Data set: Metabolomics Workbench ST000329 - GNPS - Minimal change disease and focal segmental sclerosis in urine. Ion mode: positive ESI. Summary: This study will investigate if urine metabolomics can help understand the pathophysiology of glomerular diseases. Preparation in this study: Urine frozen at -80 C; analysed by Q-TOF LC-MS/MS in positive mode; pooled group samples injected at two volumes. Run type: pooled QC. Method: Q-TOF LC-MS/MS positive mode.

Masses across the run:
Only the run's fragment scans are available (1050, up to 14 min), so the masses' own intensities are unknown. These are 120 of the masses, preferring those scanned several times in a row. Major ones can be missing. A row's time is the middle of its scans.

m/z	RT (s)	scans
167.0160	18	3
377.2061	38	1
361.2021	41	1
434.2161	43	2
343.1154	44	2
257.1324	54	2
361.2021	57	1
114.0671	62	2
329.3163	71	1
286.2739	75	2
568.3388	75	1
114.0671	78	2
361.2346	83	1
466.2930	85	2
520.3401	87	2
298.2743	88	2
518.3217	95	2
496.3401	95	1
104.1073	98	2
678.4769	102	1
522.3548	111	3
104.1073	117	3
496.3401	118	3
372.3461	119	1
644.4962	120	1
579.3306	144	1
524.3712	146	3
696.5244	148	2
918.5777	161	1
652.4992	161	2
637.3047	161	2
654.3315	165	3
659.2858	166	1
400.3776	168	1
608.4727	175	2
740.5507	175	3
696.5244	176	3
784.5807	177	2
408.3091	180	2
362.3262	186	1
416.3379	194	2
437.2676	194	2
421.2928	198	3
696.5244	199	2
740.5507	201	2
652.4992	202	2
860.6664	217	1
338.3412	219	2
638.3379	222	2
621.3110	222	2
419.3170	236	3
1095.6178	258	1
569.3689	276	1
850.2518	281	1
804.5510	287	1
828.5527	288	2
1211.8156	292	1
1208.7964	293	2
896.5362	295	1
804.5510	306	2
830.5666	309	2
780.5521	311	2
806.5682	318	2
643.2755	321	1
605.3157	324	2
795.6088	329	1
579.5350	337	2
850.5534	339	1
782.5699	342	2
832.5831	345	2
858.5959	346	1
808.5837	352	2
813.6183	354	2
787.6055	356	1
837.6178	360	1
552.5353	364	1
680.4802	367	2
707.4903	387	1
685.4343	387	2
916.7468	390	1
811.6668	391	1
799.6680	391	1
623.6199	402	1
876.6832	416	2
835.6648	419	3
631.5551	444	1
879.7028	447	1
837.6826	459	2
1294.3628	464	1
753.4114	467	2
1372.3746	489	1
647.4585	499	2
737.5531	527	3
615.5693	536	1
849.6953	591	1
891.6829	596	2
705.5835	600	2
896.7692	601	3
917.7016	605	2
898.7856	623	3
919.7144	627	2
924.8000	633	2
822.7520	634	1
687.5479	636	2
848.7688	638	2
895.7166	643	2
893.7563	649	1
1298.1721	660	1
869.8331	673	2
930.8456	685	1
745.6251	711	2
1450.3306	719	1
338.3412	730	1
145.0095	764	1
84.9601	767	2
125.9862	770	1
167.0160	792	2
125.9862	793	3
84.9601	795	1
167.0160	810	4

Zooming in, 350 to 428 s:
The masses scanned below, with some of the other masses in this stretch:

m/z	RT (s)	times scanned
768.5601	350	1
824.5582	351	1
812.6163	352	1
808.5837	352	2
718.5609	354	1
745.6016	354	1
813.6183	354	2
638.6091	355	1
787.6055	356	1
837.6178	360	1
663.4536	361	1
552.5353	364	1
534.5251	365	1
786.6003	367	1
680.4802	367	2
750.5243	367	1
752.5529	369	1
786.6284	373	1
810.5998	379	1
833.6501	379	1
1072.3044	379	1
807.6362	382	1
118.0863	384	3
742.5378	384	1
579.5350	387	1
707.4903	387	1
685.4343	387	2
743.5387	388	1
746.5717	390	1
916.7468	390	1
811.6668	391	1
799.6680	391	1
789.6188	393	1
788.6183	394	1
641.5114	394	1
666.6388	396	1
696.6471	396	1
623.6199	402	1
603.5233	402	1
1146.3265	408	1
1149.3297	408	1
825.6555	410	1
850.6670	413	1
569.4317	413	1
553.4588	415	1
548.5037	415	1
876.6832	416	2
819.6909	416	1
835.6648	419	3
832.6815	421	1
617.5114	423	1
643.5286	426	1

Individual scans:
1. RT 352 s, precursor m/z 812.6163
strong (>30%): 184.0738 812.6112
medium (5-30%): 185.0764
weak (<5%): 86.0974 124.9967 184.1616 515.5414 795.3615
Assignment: PC 38:3, C46H86NO8P, [M+H]+; phosphatidylcholine by its class-specific fragments. Only the total of carbons and double bonds is known.

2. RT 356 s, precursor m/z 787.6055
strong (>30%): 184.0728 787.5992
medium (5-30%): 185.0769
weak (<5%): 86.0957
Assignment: Ion formula C44H85NO8P+; adduct and structure open. (p = 0.98) Likely class: Glycerophospholipids. The selected precursor is its M+1 isotope peak.

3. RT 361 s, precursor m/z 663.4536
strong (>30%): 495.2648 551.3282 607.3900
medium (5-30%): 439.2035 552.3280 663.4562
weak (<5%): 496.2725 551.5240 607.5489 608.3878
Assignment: [M+H]+, C42H63O4P, CC(C)(C)c1ccc(OP(=O)(Oc2ccc(C(C)(C)C)cc2C(C)(C)C)Oc2ccc(C(C)(C)C)cc2C(C)(C)C)c(C(C)(C)C)c1, Tris(2,4-di-tert-butylphenyl)phosphate [level 2]. Belongs to Organic acids and derivatives > Organic phosphoric acids and derivatives.
Peaks: m/z 439.2035 C26H32O4P+; m/z 495.2648 C30H40O4P+ (C12H24 lost); m/z 551.3282 C34H48O4P+ (C8H16 lost); m/z 607.3900 C38H56O4P+ (C4H8 lost); m/z 663.4562 C42H64O4P+ (precursor)

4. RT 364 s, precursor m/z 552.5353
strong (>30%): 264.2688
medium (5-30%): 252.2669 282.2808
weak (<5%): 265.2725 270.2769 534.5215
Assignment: Lipid Cer 18:1;O2/17:0 (C35H69NO3, [M+H]+), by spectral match. (ceramide).
Peaks: m/z 252.2669 C17H34N+; m/z 264.2688 C18H34N+; m/z 270.2769 C17H36NO+

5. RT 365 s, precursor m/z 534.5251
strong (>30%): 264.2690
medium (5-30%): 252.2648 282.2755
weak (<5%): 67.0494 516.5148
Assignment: Elutes with scan 4, and the two masses fit one molecule, C35H69NO3, as [M+H]+ there and [M+H-H2O]+ here. Lipid: Cer 18:1;O2/17:0 (C35H69NO3, [M+H-H2O]+). Double-bond positions are not determined.

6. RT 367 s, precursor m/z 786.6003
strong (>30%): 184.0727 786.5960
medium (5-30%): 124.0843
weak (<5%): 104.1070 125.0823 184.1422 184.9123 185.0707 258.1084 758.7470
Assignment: Lipid: PC 36:2 (C44H84NO8P, [M+H]+).
Peaks: m/z 104.1070 C5H14NO+; m/z 184.0727 C5H15NO4P+; m/z 786.5960 C44H85NO8P+ (precursor)

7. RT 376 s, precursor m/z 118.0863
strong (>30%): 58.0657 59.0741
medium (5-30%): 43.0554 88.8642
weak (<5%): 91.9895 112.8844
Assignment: Ion formula C5H12NO2+; adduct and structure open. (p = 1.00). Likely class: Carboxylic acids and derivatives.
Peaks: m/z 58.0657 C3H8N+ (C2H4O2 lost)

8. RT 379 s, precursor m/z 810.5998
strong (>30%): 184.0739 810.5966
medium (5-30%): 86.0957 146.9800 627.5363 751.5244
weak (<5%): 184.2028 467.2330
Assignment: Best ion formula, uncertain: C46H85NO8P+. A better scan would help confirm this.

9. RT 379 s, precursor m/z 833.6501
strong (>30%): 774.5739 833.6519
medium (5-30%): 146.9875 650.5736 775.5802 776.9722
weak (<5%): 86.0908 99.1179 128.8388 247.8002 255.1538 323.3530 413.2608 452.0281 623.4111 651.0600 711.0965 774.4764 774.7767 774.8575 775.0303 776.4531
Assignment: Likely the lipid SM 42:3;O2 (C47H91N2O6P, [M+Na]+). (p = 0.74).
Peaks: m/z 623.4111 C32H61N2NaO6P+; m/z 774.5739 C44H82NNaO6P+ (C3H9N lost); m/z 833.6519 C47H91N2NaO6P+ (precursor)

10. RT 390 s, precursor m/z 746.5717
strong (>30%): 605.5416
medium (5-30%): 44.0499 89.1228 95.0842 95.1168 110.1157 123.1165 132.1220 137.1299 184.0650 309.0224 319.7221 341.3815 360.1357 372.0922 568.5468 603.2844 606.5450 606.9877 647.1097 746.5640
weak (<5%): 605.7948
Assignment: Ion formula C41H81NO8P+; adduct and structure open. (p = 0.97). Likely class: Glycerophospholipids.
Peaks: m/z 44.0499 C2H6N+; m/z 95.0842 C7H11+; m/z 123.1165 C9H15+; m/z 746.5640 C41H81NO8P+ (precursor)

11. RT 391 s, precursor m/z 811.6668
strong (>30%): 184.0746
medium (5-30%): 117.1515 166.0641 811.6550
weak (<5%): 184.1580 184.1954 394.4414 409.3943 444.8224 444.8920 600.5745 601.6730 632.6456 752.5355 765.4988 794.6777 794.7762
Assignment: Ion C47H92N2O6P+, likely [M+H]+ of C47H91N2O6P; structure open. (p = 0.74). Likely class: Sphingolipids.
Peaks: m/z 166.0641 C12H8N+

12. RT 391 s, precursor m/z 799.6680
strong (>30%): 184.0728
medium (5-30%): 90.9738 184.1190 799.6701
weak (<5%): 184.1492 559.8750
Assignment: Level 3: SM 41:2;O2 | C46H91N2O6P | [M+H]+.
Peaks: m/z 184.0728 C5H15NO4P+; m/z 799.6701 C46H92N2O6P+ (precursor)

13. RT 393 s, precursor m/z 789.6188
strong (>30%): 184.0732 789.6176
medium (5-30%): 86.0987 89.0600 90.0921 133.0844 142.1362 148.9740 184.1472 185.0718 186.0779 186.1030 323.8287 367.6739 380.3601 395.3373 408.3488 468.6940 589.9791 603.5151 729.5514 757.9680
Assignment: A weak lead: PC 36:1, C44H86NO8P, [M+H]+. The selected precursor is its M+1 isotope peak. (p = 0.54)

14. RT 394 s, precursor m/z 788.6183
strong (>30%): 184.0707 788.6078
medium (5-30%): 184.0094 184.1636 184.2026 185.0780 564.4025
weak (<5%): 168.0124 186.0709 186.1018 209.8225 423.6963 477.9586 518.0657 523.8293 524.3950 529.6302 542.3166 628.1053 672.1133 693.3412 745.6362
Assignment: Best ion formula, uncertain: C44H87NO8P+.

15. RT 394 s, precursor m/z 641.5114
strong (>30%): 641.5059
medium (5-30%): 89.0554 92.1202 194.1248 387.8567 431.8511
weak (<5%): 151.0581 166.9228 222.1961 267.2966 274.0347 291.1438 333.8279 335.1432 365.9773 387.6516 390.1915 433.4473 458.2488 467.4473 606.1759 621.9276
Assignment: Ion formula C39H70NaO5+; adduct and structure open. Another ion of the same compound would help confirm this.

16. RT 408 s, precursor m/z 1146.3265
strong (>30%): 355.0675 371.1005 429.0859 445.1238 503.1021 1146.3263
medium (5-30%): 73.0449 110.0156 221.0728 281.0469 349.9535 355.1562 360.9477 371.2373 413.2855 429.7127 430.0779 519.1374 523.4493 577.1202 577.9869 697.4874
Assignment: Likely siloxane background ion. A better scan would help confirm this. (p = 0.93)

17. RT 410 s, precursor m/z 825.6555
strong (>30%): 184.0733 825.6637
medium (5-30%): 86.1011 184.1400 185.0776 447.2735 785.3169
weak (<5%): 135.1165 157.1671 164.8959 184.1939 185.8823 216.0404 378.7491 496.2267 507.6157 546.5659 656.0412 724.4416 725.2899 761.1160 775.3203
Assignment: A weak lead: PC O-40:4, C48H90NO7P, [M+H]+. The selected precursor is its M+1 isotope peak. (p = 0.65)

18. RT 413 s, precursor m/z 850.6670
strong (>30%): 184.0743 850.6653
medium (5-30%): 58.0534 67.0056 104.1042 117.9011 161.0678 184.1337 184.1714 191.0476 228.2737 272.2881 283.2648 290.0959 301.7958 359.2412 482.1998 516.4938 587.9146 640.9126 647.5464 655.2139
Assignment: Ion C50H93NO7P+, likely [M+H]+ of C50H92NO7P; structure open. (p = 0.76). Likely class: Glycerophospholipids.
Peaks: m/z 516.4938 C31H66NO4+; m/z 850.6653 C50H93NO7P+ (precursor)

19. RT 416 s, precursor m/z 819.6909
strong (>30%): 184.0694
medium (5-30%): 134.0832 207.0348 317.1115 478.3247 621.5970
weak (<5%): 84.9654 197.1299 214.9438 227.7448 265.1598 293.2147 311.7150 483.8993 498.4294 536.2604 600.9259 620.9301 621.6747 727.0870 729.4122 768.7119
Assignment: Best ion formula, uncertain: C46H96N2O7P+. A better scan would help confirm this.

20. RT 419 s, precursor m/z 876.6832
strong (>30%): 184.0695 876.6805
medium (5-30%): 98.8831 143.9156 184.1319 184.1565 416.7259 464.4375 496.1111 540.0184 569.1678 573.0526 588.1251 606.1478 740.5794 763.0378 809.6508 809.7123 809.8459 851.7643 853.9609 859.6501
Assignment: Best ion formula, uncertain: C52H95NO7P+.

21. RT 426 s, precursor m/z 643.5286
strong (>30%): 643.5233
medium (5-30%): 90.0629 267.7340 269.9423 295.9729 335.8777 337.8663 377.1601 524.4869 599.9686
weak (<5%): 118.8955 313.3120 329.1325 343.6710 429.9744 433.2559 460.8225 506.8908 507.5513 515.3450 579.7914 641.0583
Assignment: Best ion formula, uncertain: C39H72NaO5+. Another ion of the same compound would help confirm this.

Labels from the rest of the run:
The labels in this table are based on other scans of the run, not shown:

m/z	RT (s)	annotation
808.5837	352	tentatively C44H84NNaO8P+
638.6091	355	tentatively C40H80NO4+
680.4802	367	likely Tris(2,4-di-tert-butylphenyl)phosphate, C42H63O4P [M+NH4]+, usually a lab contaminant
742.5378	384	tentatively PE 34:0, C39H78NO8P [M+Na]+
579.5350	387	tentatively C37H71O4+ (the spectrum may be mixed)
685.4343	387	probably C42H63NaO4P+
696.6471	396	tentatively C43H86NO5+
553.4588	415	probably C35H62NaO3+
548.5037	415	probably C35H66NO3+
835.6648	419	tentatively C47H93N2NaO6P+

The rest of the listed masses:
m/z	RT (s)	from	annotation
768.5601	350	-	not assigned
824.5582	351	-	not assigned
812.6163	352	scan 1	PC 38:3, C46H86NO8P [M+H]+
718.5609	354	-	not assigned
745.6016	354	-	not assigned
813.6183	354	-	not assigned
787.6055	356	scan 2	perhaps an isotope peak of C44H85NO8P+
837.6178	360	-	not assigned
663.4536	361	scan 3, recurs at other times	putatively Tris(2,4-di-tert-butylphenyl)phosphate, C42H63O4P [M+H]+, usually a lab contaminant (perhaps background, or a peak's tail)
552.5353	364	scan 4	putatively Cer 18:1;O2/17:0, C35H69NO3 [M+H]+
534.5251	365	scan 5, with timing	probably [M+H-H2O]+ of the molecule that gives 552.5353 (putatively Cer 18:1;O2/17:0)
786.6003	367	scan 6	PC 36:2, C44H84NO8P [M+H]+
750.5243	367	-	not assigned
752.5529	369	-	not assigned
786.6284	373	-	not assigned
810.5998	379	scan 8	tentatively C46H85NO8P+
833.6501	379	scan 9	likely SM 42:3;O2, C47H91N2O6P [M+Na]+
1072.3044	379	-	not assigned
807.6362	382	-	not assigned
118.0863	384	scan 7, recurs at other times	C5H12NO2+ (perhaps background, or a peak's tail)
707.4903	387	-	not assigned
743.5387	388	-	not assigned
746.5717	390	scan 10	C41H81NO8P+
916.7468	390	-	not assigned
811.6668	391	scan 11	probably C47H91N2O6P [M+H]+
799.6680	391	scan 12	SM 41:2;O2, C46H91N2O6P [M+H]+
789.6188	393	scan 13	perhaps an isotope peak of C44H87NO8P+
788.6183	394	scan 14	tentatively C44H87NO8P+
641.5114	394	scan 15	probably C39H70NaO5+
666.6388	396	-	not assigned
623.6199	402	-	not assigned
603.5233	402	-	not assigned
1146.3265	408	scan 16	probably a siloxane background ion
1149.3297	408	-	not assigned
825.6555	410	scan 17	perhaps an isotope peak of C48H91NO7P+
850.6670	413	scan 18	probably C50H92NO7P [M+H]+
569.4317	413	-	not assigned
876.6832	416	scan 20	tentatively C52H95NO7P+
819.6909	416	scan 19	tentatively C46H96N2O7P+
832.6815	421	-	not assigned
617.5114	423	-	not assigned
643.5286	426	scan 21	tentatively C39H72NaO5+

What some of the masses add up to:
- At 364 s, 2 masses probably come from one molecule, putatively Cer 18:1;O2/17:0 (C35H69NO3): 552.5353 [M+H]+ and 534.5251 [M+H-H2O]+.